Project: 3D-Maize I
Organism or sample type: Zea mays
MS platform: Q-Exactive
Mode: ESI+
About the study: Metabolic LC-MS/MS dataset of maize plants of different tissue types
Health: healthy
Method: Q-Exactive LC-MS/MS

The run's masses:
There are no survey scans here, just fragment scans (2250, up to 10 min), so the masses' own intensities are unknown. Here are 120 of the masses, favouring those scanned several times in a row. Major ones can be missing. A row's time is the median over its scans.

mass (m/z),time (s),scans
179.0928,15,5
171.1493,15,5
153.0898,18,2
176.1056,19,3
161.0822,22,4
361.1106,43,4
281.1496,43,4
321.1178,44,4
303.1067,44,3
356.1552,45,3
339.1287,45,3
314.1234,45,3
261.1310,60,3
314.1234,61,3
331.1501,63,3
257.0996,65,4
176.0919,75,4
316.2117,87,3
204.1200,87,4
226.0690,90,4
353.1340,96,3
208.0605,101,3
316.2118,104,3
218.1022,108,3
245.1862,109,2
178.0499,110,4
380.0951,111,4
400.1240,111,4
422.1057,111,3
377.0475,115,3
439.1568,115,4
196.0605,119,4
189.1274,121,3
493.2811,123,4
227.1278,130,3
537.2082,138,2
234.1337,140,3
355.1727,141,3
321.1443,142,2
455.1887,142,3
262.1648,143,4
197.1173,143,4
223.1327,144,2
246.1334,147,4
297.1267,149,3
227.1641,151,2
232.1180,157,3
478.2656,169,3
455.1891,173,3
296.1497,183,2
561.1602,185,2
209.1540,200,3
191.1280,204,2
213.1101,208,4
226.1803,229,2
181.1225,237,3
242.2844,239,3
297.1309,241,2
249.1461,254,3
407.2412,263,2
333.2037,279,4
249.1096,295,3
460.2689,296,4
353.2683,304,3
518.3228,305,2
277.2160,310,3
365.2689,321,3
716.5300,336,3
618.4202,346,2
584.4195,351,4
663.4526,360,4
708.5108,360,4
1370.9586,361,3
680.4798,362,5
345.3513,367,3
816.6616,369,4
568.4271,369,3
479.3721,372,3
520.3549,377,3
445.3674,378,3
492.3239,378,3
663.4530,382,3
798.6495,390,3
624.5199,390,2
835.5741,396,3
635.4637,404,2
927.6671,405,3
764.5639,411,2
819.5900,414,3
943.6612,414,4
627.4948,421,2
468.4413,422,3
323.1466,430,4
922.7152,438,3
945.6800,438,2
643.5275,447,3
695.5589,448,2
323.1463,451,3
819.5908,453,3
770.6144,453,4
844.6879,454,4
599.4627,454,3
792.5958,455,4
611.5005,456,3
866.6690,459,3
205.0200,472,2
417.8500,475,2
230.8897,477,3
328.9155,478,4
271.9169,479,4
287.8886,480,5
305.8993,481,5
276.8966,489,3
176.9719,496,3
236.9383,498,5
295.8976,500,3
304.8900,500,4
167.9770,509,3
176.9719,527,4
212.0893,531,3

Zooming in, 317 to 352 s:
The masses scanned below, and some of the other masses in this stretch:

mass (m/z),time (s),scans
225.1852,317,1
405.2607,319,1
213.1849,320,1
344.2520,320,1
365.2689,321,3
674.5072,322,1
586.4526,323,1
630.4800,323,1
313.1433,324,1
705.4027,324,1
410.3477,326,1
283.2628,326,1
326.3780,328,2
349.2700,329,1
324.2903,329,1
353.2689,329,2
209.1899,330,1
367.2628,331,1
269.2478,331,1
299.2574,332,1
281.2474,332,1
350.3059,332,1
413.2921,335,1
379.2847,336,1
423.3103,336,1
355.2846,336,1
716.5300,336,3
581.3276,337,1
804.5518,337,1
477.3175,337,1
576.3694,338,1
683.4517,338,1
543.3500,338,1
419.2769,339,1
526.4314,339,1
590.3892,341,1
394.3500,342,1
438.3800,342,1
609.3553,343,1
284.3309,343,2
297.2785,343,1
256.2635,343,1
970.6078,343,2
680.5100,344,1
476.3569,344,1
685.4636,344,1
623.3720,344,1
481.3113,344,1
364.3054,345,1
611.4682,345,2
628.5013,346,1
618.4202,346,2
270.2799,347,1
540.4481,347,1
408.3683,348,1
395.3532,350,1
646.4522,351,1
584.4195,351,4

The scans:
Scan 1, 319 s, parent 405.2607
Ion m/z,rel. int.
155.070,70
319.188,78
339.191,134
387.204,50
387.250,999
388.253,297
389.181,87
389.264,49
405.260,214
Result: Tentative composition C22H38NaO5+. Another ion of the same compound would help confirm this.
Fragment ions: 155.070 = C8H11O3+ | 319.188 = C17H28NaO4+ loss of C5H10O | 387.250 = C22H36NaO4+ loss of H2O | 405.260 = precursor

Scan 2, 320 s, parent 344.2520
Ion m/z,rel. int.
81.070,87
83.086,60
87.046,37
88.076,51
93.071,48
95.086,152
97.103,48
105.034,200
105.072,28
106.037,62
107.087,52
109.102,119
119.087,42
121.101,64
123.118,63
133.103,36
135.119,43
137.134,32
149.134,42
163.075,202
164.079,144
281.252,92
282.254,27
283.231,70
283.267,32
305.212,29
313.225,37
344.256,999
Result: Low-mass fragments fit 137.134 C10H17+, 121.101 C9H13+, 109.102 C8H13+, 95.086 C7H11+, 88.076 C4H10NO+, 83.086 C6H11+, 81.070 C6H9+. Formula: undetermined. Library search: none.

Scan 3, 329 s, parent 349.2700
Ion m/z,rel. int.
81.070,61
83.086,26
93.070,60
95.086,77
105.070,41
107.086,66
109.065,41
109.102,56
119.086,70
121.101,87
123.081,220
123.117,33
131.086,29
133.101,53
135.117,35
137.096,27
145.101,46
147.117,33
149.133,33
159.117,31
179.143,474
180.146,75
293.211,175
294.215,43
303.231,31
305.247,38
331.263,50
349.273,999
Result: Low-mass fragments fit 149.133 C11H17+, 147.117 C11H15+, 145.101 C11H13+, 135.117 C10H15+, 133.101 C10H13+, 131.086 C10H11+, 123.081 C8H11O+, 121.101 C9H13+, 119.086 C9H11+, 109.102 C8H13+, 109.065 C7H9O+, 107.086 C8H11+, 105.070 C8H9+, 95.086 C7H11+, 93.070 C7H9+, 83.086 C6H11+, 81.070 C6H9+. Formula: undetermined. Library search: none.

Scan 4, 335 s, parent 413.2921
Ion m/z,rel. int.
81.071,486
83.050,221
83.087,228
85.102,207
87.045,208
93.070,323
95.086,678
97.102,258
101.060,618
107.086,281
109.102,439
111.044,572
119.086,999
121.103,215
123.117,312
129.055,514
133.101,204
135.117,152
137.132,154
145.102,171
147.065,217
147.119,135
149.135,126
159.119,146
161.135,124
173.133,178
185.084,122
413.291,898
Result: Tentative composition C23H41O6+.
Fragment ions: 83.050 = C5H7O+ | 85.102 = C6H13+ | 87.045 = C4H7O2+ | 93.070 = C7H9+ | 95.086 = C7H11+ | 97.102 = C7H13+ | 101.060 = C5H9O2+ | 107.086 = C8H11+ | 109.102 = C8H13+ | 111.044 = C6H7O2+ | 119.086 = C9H11+ | 129.055 = C6H9O3+ | 133.101 = C10H13+ | 135.117 = C10H15+ | 137.132 = C10H17+ | 145.102 = C11H13+ | 147.065 = C6H11O4+ | 173.133 = C13H17+ | 413.291 = precursor

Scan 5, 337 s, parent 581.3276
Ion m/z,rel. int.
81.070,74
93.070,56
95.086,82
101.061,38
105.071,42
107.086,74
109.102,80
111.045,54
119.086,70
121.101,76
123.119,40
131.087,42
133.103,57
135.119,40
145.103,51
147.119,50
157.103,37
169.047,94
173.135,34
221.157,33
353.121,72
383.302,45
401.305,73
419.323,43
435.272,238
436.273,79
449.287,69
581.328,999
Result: Tentative composition C29H50NaO10+.
Fragment ions: 81.070 = C6H9+ | 93.070 = C7H9+ | 95.086 = C7H11+ | 105.071 = C8H9+ | 107.086 = C8H11+ | 109.102 = C8H13+ | 111.045 = C6H7O2+ | 119.086 = C9H11+ | 121.101 = C9H13+ | 169.047 = C6H10NaO4+ | 353.121 = C15H22NaO8+ | 435.272 = C23H40NaO6+ loss of C6H10O4 | 449.287 = C24H42NaO6+ loss of C5H8O4 | 581.328 = precursor

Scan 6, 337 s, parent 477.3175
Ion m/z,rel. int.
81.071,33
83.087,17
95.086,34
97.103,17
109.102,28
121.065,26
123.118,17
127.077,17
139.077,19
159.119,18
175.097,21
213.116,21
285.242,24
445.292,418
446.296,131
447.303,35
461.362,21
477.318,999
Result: Mass differences fit CH4O to 445.292. Low-mass fragments fit 121.065 C8H9O+, 109.102 C8H13+, 95.086 C7H11+. Formula: undetermined. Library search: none.

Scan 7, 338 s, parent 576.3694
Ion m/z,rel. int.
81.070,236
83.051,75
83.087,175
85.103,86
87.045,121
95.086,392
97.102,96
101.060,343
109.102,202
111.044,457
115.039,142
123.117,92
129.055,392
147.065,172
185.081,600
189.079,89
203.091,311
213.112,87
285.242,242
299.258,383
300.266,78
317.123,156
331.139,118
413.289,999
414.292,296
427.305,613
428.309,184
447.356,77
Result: Low-mass fragments fit 115.039 C5H7O3+, 111.044 C6H7O2+, 109.102 C8H13+, 101.060 C5H9O2+, 97.102 C7H13+, 95.086 C7H11+, 87.045 C4H7O2+, 81.070 C6H9+. Formula: undetermined. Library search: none.

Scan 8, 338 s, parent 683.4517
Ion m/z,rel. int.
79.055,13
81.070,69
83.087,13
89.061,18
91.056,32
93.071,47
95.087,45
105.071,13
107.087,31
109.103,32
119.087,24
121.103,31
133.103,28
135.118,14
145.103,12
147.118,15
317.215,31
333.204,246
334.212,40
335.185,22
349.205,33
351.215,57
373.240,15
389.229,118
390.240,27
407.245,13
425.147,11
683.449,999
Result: C39H64NaO8+; most likely C39H64O8 as [M+Na]+. No structure assigned.
Fragment ions: 79.055 = C6H7+ | 81.070 = C6H9+ | 83.087 = C6H11+ | 93.071 = C7H9+ | 135.118 = C10H15+ | 147.118 = C11H15+ | 333.204 = C18H30NaO4+ | 351.215 = C18H32NaO5+ | 373.240 = C23H33O4+ | 407.245 = C23H35O6+ | 683.449 = precursor

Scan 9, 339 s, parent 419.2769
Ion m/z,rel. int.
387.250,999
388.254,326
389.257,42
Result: Tentative composition C23H40NaO5+.
Fragment ions: 387.250 = C22H36NaO4+ loss of CH4O

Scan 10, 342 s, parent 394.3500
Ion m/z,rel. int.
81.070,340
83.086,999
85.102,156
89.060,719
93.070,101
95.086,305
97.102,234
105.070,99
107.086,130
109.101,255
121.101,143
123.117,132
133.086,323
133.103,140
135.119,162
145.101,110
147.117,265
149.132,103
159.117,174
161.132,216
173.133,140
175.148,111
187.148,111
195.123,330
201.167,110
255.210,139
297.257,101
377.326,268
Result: Low-mass fragments fit 173.133 C13H17+, 161.132 C12H17+, 159.117 C12H15+, 149.132 C11H17+, 147.117 C11H15+, 145.101 C11H13+, 121.101 C9H13+, 109.101 C8H13+, 107.086 C8H11+, 105.070 C8H9+, 97.102 C7H13+, 95.086 C7H11+, 93.070 C7H9+, 89.060 C4H9O2+, 85.102 C6H13+, 83.086 C6H11+, 81.070 C6H9+. Often a marker: 89.060 (polyethylene glycol unit); isomers are possible. Formula: undetermined. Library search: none.

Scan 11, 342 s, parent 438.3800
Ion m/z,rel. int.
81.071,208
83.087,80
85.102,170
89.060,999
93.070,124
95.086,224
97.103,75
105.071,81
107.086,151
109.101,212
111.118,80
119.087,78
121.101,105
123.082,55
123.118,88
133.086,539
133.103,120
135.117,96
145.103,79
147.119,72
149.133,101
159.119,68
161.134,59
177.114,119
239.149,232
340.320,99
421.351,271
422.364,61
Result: C23H52NO6+; most likely C23H48O6 as [M+NH4]+. No structure assigned. Likely class: Organooxygen compounds. A better scan would help confirm this.
Structure candidates for C23H48O6 [M+NH4]+, most likely first: 2-[2-[2-[2-(2-tridecoxyethoxy)ethoxy]ethoxy]ethoxy]ethanol, CCCCCCCCCCCCCOCCOCCOCCOCCOCCO, p=0.24 | something else, p=0.76
Fragment ions: 81.071 = C6H9+ | 85.102 = C6H13+ | 93.070 = C7H9+ | 95.086 = C7H11+ | 107.086 = C8H11+ | 109.101 = C8H13+ | 121.101 = C9H13+ | 135.117 = C10H15+ | 149.133 = C11H17+ | 239.149 = C10H23O6+ loss of C13H29N

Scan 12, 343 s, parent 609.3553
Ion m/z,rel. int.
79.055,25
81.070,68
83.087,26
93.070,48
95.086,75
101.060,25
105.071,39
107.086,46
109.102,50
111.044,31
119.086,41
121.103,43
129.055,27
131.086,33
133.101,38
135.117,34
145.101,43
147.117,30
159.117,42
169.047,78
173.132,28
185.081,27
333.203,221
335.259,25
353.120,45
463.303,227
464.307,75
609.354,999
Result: Low-mass fragments fit 173.132 C13H17+, 159.117 C12H15+, 147.117 C11H15+, 145.101 C11H13+, 135.117 C10H15+, 133.101 C10H13+, 131.086 C10H11+, 119.086 C9H11+, 111.044 C6H7O2+, 109.102 C8H13+, 107.086 C8H11+, 101.060 C5H9O2+, 95.086 C7H11+, 93.070 C7H9+, 81.070 C6H9+, 79.055 C6H7+. Formula: undetermined. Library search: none.

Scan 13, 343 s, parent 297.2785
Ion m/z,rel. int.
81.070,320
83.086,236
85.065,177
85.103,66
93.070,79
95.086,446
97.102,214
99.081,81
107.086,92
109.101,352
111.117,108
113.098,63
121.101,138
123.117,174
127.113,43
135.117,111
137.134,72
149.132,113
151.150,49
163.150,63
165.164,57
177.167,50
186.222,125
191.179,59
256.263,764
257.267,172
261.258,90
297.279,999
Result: C19H37O2+; most likely C19H36O2 as [M+H]+. No structure assigned.
Fragment ions: 81.070 = C6H9+ | 83.086 = C6H11+ | 85.065 = C5H9O+ | 93.070 = C7H9+ | 95.086 = C7H11+ | 97.102 = C7H13+ | 99.081 = C6H11O+ loss of C13H26O | 107.086 = C8H11+ | 109.101 = C8H13+ loss of C11H24O2 | 111.117 = C8H15+ loss of C11H22O2 | 121.101 = C9H13+ | 135.117 = C10H15+ | 149.132 = C11H17+ | 165.164 = C12H21+ loss of C7H16O2 | 261.258 = C19H33+ loss of 2 H2O | 297.279 = precursor

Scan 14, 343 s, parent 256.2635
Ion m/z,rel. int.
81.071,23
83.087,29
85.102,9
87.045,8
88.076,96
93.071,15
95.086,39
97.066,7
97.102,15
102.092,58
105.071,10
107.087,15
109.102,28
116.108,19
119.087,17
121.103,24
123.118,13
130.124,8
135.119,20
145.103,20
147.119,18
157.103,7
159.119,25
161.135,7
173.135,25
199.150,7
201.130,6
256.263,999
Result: C16H34NO+; most likely C16H33NO as [M+H]+. No structure assigned.
Fragment ions: 88.076 = C4H10NO+ loss of C12H24 | 95.086 = C7H11+ | 97.102 = C7H13+ loss of C9H21NO | 102.092 = C5H12NO+ loss of C11H22 | 107.087 = C8H11+ | 109.102 = C8H13+ | 130.124 = C7H16NO+ loss of C9H18 | 256.263 = precursor

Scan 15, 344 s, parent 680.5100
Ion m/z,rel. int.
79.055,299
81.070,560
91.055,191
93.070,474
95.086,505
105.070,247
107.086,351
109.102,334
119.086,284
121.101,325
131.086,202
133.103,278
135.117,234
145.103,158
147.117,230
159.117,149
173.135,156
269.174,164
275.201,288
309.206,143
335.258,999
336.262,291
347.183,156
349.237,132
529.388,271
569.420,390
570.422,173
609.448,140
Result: Tentative composition C39H70NO8+.
Fragment ions: 79.055 = C6H7+ | 81.070 = C6H9+ | 91.055 = C7H7+ | 93.070 = C7H9+ | 95.086 = C7H11+ | 105.070 = C8H9+ | 107.086 = C8H11+ | 109.102 = C8H13+ | 119.086 = C9H11+ | 121.101 = C9H13+ | 131.086 = C10H11+ | 135.117 = C10H15+ | 147.117 = C11H15+ | 159.117 = C12H15+ | 269.174 = C15H25O4+ | 275.201 = C18H27O2+ | 309.206 = C18H29O4+ | 335.258 = C21H35O3+ | 569.420 = C36H57O5+

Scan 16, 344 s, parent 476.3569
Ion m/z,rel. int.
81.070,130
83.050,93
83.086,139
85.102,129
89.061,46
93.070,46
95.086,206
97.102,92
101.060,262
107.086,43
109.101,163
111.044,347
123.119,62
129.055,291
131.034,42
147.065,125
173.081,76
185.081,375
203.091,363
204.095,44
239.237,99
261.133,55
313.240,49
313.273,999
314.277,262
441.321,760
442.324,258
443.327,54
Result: Tentative composition C25H50NO7+.
Fragment ions: 81.070 = C6H9+ | 83.050 = C5H7O+ | 83.086 = C6H11+ | 85.102 = C6H13+ | 93.070 = C7H9+ | 95.086 = C7H11+ | 97.102 = C7H13+ | 101.060 = C5H9O2+ | 107.086 = C8H11+ | 109.101 = C8H13+ | 111.044 = C6H7O2+ | 129.055 = C6H9O3+ | 131.034 = C5H7O4+ | 147.065 = C6H11O4+ | 173.081 = C8H13O4+ | 185.081 = C9H13O4+ | 203.091 = C9H15O5+ | 239.237 = C16H31O+ | 313.273 = C19H37O3+ loss of C6H13NO4 | 441.321 = C25H45O6+ loss of H2O + NH3

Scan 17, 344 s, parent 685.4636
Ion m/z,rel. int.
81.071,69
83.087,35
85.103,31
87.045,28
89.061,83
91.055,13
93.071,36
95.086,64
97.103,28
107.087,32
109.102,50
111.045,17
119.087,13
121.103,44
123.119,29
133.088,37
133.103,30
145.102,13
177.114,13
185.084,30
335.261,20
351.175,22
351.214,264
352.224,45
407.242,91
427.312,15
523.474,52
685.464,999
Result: Low-mass fragments fit 109.102 C8H13+, 95.086 C7H11+, 81.071 C6H9+. Formula: undetermined. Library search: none.

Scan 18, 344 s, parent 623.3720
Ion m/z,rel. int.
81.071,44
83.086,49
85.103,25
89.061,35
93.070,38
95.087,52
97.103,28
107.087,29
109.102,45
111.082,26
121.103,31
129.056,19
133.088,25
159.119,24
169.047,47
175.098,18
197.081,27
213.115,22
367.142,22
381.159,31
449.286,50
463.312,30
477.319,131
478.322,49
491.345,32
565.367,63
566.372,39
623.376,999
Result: Low-mass fragments fit 129.056 C6H9O3+, 109.102 C8H13+, 93.070 C7H9+, 83.086 C6H11+, 81.071 C6H9+. Formula: undetermined. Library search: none.

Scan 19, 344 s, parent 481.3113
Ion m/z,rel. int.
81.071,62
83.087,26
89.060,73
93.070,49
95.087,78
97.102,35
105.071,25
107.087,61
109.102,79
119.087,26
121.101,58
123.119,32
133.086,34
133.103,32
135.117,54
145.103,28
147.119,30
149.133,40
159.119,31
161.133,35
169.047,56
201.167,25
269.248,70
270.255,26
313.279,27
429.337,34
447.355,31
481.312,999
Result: Tentative composition C25H46NaO7+. Another ion of the same compound would help confirm this.

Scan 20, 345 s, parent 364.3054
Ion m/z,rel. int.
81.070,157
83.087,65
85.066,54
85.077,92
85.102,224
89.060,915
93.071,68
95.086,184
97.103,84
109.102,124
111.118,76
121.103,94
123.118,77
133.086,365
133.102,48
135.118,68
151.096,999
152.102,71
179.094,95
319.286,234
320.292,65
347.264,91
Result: Tentatively 2-[2-(2-dodecoxyethoxy)ethoxy]ethyl formate, CCCCCCCCCCCCOCCOCCOCCOC=O or a related isomer (C19H38O5, [M+NH4]+).
Fragment ions: 81.070 = C6H9+ | 83.087 = C6H11+ | 85.066 = C5H9O+ | 85.102 = C6H13+ | 95.086 = C7H11+ | 109.102 = C8H13+ | 133.102 = C10H13+ | 151.096 = C6H15O4+ | 319.286 = C18H39O4+ loss of CH3NO

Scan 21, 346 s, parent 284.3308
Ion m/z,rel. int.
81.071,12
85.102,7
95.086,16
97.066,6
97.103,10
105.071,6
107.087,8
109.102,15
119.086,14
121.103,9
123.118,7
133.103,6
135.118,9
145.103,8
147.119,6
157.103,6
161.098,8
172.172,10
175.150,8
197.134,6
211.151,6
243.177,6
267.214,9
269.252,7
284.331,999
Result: The ion is C19H42N+. A better scan would help confirm this.

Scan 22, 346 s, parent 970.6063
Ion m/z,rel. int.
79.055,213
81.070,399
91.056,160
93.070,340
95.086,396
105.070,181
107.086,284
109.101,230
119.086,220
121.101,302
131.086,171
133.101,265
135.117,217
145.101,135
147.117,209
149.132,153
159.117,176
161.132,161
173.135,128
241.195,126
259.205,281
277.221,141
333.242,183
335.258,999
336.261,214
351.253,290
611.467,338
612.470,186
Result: Low-mass fragments fit 161.132 C12H17+, 159.117 C12H15+, 149.132 C11H17+, 147.117 C11H15+, 145.101 C11H13+, 135.117 C10H15+, 133.101 C10H13+, 131.086 C10H11+, 121.101 C9H13+, 119.086 C9H11+, 109.101 C8H13+, 107.086 C8H11+, 105.070 C8H9+, 95.086 C7H11+, 93.070 C7H9+, 81.070 C6H9+, 79.055 C6H7+. Formula: undetermined. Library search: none.

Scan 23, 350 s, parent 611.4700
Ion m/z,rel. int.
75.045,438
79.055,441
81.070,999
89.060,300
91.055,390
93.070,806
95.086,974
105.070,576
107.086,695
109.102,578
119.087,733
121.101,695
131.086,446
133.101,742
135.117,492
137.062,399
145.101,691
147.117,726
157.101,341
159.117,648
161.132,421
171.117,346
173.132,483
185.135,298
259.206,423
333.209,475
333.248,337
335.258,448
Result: Low-mass fragments fit 173.132 C13H17+, 171.117 C13H15+, 161.132 C12H17+, 159.117 C12H15+, 157.101 C12H13+, 147.117 C11H15+, 145.101 C11H13+, 135.117 C10H15+, 133.101 C10H13+, 131.086 C10H11+, 121.101 C9H13+, 109.102 C8H13+, 107.086 C8H11+, 105.070 C8H9+, 95.086 C7H11+, 93.070 C7H9+, 91.055 C7H7+, 89.060 C4H9O2+, 81.070 C6H9+, 79.055 C6H7+, 75.045 C3H7O2+. Often a marker: 91.055 (benzyl or tropylium), 89.060 (polyethylene glycol unit); isomers are possible. Formula: undetermined. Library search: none.

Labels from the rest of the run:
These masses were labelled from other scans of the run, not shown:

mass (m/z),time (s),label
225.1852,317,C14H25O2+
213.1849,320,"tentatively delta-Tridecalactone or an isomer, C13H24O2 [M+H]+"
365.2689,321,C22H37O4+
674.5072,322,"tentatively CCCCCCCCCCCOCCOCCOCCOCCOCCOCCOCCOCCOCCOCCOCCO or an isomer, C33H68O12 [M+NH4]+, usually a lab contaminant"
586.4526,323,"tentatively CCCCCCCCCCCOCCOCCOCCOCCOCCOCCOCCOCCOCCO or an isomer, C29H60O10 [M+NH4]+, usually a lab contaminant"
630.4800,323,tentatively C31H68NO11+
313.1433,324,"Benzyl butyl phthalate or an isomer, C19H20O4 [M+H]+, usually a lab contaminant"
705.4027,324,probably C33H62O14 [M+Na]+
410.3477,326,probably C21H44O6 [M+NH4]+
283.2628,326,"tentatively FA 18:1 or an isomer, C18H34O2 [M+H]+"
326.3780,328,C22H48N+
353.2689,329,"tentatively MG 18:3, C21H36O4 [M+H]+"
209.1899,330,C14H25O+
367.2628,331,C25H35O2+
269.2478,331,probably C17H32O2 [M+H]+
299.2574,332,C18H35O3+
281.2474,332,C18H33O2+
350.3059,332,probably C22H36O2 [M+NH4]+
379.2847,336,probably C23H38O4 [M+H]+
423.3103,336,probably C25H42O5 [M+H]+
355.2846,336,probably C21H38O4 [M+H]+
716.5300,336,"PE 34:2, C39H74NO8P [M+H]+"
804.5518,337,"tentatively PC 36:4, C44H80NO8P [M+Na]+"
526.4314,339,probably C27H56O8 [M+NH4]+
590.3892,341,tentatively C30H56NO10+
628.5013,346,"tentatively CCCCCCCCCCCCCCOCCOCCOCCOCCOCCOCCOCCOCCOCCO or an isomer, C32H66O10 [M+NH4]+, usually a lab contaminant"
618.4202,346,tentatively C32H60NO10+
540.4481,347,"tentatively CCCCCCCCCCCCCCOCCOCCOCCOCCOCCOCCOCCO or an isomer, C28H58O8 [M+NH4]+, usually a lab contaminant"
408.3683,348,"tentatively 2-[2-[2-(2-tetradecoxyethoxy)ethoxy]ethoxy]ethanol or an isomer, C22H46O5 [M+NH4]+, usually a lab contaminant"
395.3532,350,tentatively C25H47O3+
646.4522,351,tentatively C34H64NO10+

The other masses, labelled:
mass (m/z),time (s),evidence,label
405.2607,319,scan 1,tentatively C22H38NaO5+
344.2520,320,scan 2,unknown
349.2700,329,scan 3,unknown
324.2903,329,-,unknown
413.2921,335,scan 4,tentatively C23H41O6+
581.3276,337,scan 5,tentatively C29H50NaO10+
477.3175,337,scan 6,unknown
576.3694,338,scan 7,unknown
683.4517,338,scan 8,probably C39H64O8 [M+Na]+
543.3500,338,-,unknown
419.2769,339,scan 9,tentatively C23H40NaO5+
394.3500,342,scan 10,unknown
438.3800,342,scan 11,probably C23H48O6 [M+NH4]+
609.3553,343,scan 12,unknown
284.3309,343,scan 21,probably C19H42N+
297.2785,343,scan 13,probably C19H36O2 [M+H]+
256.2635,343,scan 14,probably C16H33NO [M+H]+
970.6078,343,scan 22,unknown
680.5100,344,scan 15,tentatively C39H70NO8+
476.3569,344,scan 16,tentatively C25H50NO7+
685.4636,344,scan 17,unknown
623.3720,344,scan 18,unknown
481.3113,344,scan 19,tentatively C25H46NaO7+
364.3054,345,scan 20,"tentatively 2-[2-(2-dodecoxyethoxy)ethoxy]ethyl formate or an isomer, C19H38O5 [M+NH4]+, usually a lab contaminant"
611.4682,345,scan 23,unknown
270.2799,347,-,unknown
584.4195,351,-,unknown